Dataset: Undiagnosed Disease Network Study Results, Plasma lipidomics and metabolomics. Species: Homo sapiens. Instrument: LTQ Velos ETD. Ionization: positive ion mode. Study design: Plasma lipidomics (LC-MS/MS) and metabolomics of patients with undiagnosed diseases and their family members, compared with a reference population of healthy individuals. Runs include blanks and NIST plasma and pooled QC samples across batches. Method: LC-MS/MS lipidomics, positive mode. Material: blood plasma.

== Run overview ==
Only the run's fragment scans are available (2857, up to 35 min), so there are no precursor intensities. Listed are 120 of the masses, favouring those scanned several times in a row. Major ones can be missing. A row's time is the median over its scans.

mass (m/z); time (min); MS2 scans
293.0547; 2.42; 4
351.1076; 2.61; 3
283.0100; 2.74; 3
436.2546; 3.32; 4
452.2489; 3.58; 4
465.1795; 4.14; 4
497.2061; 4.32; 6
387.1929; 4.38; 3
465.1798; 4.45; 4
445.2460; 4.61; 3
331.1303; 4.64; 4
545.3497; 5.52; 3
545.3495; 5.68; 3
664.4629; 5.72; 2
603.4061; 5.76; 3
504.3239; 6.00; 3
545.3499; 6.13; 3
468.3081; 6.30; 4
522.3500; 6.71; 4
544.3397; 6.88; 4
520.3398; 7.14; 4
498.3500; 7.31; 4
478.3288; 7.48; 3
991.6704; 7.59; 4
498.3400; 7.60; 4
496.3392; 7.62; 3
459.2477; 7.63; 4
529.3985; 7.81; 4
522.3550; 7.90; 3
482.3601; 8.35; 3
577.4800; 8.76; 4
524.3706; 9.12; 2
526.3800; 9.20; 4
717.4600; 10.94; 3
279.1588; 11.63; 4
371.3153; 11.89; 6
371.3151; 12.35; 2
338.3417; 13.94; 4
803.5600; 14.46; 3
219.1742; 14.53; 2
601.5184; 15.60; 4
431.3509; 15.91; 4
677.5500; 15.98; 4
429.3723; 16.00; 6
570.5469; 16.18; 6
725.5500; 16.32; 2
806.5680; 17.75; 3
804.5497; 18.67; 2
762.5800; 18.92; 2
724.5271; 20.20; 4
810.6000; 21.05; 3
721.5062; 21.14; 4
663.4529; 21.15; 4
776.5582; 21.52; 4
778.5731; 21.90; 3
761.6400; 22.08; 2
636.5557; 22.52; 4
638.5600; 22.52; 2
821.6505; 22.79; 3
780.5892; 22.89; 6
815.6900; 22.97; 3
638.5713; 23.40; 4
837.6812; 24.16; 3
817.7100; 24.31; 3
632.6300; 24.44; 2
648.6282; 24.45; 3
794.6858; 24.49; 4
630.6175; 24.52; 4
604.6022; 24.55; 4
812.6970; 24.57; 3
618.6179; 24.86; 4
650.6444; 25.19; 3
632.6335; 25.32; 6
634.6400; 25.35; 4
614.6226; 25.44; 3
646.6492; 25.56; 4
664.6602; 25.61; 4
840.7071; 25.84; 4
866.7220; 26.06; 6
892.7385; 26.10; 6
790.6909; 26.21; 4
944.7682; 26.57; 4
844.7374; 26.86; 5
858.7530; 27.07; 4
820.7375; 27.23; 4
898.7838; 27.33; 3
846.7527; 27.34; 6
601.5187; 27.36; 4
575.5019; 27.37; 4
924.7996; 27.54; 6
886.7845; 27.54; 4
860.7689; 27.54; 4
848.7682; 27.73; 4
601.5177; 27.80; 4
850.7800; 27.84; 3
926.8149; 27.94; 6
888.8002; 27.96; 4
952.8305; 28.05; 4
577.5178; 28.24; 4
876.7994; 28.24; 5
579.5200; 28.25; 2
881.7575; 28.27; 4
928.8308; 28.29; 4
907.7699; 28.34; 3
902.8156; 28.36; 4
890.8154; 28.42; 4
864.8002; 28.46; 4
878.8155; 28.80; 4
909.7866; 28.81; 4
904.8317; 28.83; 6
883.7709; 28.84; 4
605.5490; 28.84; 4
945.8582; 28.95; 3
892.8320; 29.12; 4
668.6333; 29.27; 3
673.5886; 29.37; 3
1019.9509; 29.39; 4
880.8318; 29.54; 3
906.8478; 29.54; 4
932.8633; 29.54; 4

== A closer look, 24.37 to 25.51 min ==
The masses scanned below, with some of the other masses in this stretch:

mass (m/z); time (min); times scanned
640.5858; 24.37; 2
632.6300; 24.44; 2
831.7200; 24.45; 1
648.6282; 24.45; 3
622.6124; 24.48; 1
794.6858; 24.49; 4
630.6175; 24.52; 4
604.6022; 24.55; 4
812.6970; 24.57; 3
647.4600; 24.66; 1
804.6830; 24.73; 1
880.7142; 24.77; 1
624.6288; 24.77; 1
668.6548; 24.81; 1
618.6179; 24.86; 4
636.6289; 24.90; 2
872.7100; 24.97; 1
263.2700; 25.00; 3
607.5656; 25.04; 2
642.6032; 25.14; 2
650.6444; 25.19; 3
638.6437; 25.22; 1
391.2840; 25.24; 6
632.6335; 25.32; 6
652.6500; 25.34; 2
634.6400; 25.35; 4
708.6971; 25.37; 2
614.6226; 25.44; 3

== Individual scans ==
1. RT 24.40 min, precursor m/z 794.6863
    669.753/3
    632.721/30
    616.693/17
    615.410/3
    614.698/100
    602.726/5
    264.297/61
Tentative composition C48H92NO7+. This scan alone may not settle the call.

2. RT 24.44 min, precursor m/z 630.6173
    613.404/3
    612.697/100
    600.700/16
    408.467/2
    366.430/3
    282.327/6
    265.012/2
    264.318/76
Composition C42H80NO2+; not identified further. This scan alone may not settle the call. Much of the strong signal is not assigned to this ion.

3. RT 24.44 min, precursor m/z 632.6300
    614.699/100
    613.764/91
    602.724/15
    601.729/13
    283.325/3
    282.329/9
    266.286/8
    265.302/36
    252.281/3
Composition C42H82NO2+; not identified further. This scan alone may not settle the call. Much of the strong signal is not assigned to this ion.

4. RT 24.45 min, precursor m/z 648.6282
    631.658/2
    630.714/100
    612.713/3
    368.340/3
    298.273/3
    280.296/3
Tentative composition C42H82NO3+. Another ion of the same compound would help confirm this. Much of the strong signal is not assigned to this ion.

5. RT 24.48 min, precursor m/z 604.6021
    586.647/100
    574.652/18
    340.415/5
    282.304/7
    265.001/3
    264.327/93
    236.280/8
Composition C40H78NO2+; not identified further. This scan alone may not settle the call. Much of the strong signal is not assigned to this ion.

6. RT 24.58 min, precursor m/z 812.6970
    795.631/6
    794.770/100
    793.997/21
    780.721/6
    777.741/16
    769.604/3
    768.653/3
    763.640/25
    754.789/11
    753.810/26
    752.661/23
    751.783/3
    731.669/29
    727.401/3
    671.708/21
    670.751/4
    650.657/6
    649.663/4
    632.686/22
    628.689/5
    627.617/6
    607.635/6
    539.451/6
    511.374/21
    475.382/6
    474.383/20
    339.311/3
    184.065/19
Composition C48H94NO8+; not identified further. This scan alone may not settle the call. Much of the strong signal is not assigned to this ion.

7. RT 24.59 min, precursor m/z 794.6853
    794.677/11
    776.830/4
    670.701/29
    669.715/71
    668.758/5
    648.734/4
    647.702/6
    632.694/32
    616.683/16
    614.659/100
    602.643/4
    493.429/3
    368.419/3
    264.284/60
C48H92NO7+; most likely C48H93NO8 as [M+H-H2O]+. No structure assigned. Confidence 0.92. Class: Sphingolipids. This scan alone may not settle the call.
Fragment ions: 794.677 = precursor; 614.659 = C43H84N+ (C5H8O7 lost)

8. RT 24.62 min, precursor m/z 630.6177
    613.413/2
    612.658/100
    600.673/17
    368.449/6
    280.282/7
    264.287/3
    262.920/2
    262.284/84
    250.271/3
Composition C42H80NO2+; not identified further. This scan alone may not settle the call. Much of the strong signal is not assigned to this ion.

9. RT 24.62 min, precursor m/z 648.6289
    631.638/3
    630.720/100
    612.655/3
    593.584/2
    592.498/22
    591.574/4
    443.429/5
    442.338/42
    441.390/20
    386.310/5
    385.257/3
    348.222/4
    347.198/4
Tentative composition C42H82NO3+. Another ion of the same compound would help confirm this. Much of the strong signal is not assigned to this ion.

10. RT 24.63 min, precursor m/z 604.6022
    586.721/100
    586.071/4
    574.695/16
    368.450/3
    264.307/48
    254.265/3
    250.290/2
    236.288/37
Composition C40H78NO2+; not identified further. This scan alone may not settle the call. Much of the strong signal is not assigned to this ion.

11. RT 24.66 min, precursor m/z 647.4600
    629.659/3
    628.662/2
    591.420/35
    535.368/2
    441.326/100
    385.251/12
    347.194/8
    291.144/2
Tentatively Irgafos 168, CC(C)(C)c1ccc(OP(Oc2ccc(C(C)(C)C)cc2C(C)(C)C)Oc2ccc(C(C)(C)C)cc2C(C)(C)C)c(C(C)(C)C)c1 (C42H63O3P, [M+H]+). Confidence 0.56. Class: Benzene and substituted derivatives. This scan alone may not settle the call.
Ranked candidates for C42H63O3P [M+H]+: Irgafos 168, CC(C)(C)c1ccc(OP(Oc2ccc(C(C)(C)C)cc2C(C)(C)C)Oc2ccc(C(C)(C)C)cc2C(C)(C)C)c(C(C)(C)C)c1 56%; tris(2,4-dibutylphenyl) phosphite, CCCCc1ccc(OP(Oc2ccc(CCCC)cc2CCCC)Oc2ccc(CCCC)cc2CCCC)c(CCCC)c1 4%; tris(2,5-dibutylphenyl) phosphite, CCCCc1ccc(CCCC)c(OP(Oc2cc(CCCC)ccc2CCCC)Oc2cc(CCCC)ccc2CCCC)c1 4%; something else 36%

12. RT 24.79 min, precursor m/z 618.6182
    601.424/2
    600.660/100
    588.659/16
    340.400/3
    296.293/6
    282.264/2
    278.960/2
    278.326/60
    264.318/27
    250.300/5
Composition C41H80NO2+; not identified further. This scan alone may not settle the call. Much of the strong signal is not assigned to this ion.

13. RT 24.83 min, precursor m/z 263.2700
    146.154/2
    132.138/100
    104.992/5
Tentative composition C14H35N2O2+. Confidence 0.74.
Fragment ions: 132.138 = C7H18NO+ (C7H17NO lost)

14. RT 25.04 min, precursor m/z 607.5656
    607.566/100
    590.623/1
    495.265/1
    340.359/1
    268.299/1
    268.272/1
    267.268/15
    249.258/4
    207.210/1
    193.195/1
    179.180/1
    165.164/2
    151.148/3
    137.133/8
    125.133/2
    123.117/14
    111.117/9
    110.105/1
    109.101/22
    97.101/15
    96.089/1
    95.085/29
Composition C39H75O4+; not identified further. Confidence 1.00. Class: Glycerolipids.
Fragment ions: 607.566 = precursor; 267.268 = C18H35O+; 249.258 = C18H33+; 193.195 = C14H25+; 165.164 = C12H21+; 151.148 = C11H19+; 137.133 = C10H17+; 125.133 = C9H17+; 123.117 = C9H15+; 111.117 = C8H15+; 109.101 = C8H13+; 97.101 = C7H13+; 95.085 = C7H11+

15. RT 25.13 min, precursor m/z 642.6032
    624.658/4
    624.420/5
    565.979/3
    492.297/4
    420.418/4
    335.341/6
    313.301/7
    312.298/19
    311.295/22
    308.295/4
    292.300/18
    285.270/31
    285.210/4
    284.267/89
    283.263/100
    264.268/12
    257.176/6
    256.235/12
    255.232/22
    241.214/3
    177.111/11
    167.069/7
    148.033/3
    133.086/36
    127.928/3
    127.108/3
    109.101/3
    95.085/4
Tentative composition C39H80NO5+.
Fragment ions: 311.295 = C20H39O2+; 308.295 = C20H38NO+; 292.300 = C20H38N+; 283.263 = C18H35O2+; 264.268 = C18H34N+; 255.232 = C16H31O2+; 95.085 = C7H11+

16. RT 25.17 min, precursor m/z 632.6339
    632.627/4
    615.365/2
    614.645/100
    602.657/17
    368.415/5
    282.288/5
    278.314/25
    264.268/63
Tentative composition C42H82NO2+. This scan alone may not settle the call. Much of the strong signal is not assigned to this ion.

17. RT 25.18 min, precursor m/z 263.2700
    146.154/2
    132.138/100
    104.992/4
Tentative composition C14H35N2O2+. Confidence 0.74.
Fragment ions: 132.138 = C7H18NO+ (C7H17NO lost)

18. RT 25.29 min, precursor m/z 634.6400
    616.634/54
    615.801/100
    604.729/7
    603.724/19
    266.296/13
Tentative composition C42H82NO2+. What was isolated is the M+2 isotope of that ion.

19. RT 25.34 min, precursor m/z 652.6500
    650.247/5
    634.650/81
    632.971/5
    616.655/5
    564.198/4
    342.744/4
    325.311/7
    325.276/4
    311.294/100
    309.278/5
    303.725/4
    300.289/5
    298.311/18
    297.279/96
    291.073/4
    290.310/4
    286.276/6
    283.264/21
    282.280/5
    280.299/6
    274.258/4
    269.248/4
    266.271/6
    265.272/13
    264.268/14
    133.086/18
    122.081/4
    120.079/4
Tentative composition C42H84NO3+. What was isolated is the M+2 isotope of that ion. Confidence 0.54.

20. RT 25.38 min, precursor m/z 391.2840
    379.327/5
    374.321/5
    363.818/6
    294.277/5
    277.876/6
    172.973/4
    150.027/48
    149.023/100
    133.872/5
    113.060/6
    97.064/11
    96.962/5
[M+H]+ of C24H38O4; a weak lead is Dioctyl Phthalate, CCCCCCCCOC(=O)c1ccccc1C(=O)OCCCCCCCC or something close to it. Confidence 0.58. Class: Benzene and substituted derivatives.
Fragment ions: 149.023 = C8H5O3+; 113.060 = C6H9O2+; 97.064 = C6H9O+
Ranked candidates for C24H38O4 [M+H]+: Dioctyl Phthalate, CCCCCCCCOC(=O)c1ccccc1C(=O)OCCCCCCCC 8%; Diisooctyl phthalate, CC(C)CCCCCOC(=O)c1ccccc1C(=O)OCCCCCC(C)C 7%; Di-n-2-propylpentylphthalate, CCCC(CCC)COC(=O)c1ccccc1C(=O)OCC(CCC)CCC 6%; something else 79%

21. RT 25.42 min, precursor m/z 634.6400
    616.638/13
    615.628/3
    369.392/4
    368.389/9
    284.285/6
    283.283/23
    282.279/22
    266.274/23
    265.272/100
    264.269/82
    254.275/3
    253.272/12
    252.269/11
Tentative composition C42H82NO2+. What was isolated is the M+2 isotope of that ion.

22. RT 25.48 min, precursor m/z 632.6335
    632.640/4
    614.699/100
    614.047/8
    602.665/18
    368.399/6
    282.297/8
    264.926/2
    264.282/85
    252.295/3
Composition C42H82NO2+; not identified further. This scan alone may not settle the call. Much of the strong signal is not assigned to this ion.

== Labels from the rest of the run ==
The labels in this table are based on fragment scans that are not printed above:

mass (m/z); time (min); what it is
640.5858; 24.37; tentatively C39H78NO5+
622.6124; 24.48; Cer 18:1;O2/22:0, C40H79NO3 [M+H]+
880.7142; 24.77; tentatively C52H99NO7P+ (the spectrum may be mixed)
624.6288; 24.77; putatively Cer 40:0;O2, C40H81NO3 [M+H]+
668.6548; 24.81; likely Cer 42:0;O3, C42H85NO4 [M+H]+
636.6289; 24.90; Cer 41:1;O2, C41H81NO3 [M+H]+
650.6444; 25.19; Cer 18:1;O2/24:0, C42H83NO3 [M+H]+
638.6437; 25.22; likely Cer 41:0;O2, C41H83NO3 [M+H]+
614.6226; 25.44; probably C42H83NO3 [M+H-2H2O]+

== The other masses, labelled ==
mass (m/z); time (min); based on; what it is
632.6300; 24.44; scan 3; probably C42H82NO2+ (the spectrum may be mixed)
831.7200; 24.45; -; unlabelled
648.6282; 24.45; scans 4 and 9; tentatively C42H82NO3+ (the spectrum may be mixed)
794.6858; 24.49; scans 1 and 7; probably C48H93NO8 [M+H-H2O]+
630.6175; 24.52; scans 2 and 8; probably C42H80NO2+ (the spectrum may be mixed)
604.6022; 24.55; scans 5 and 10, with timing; probably [M+H-H2O]+ of the molecule that gives 622.6124 (Cer 18:1;O2/22:0)
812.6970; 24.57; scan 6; probably C48H94NO8+ (the spectrum may be mixed)
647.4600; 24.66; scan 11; tentatively Irgafos 168, C42H63O3P [M+H]+, usually a lab contaminant
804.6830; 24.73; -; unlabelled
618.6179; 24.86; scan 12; probably C41H80NO2+ (the spectrum may be mixed)
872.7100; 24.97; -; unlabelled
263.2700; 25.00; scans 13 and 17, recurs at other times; tentatively C14H35N2O2+ (perhaps background, or a peak's tail)
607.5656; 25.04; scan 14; C39H75O4+
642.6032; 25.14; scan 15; tentatively C39H80NO5+
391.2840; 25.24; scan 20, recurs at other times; tentatively Dioctyl Phthalate or an isomer, C24H38O4 [M+H]+, usually a lab contaminant (perhaps background, or a peak's tail)
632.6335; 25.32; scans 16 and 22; tentatively C42H82NO2+ (the spectrum may be mixed)
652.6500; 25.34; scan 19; perhaps an isotope peak of C42H84NO3+
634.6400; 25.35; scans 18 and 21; perhaps an isotope peak of C42H82NO2+
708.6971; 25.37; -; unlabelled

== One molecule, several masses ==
- At 24.48 min, 2 masses probably come from one molecule, Cer 18:1;O2/22:0 (C40H79NO3): 622.6124 [M+H]+ and 604.6022 [M+H-H2O]+.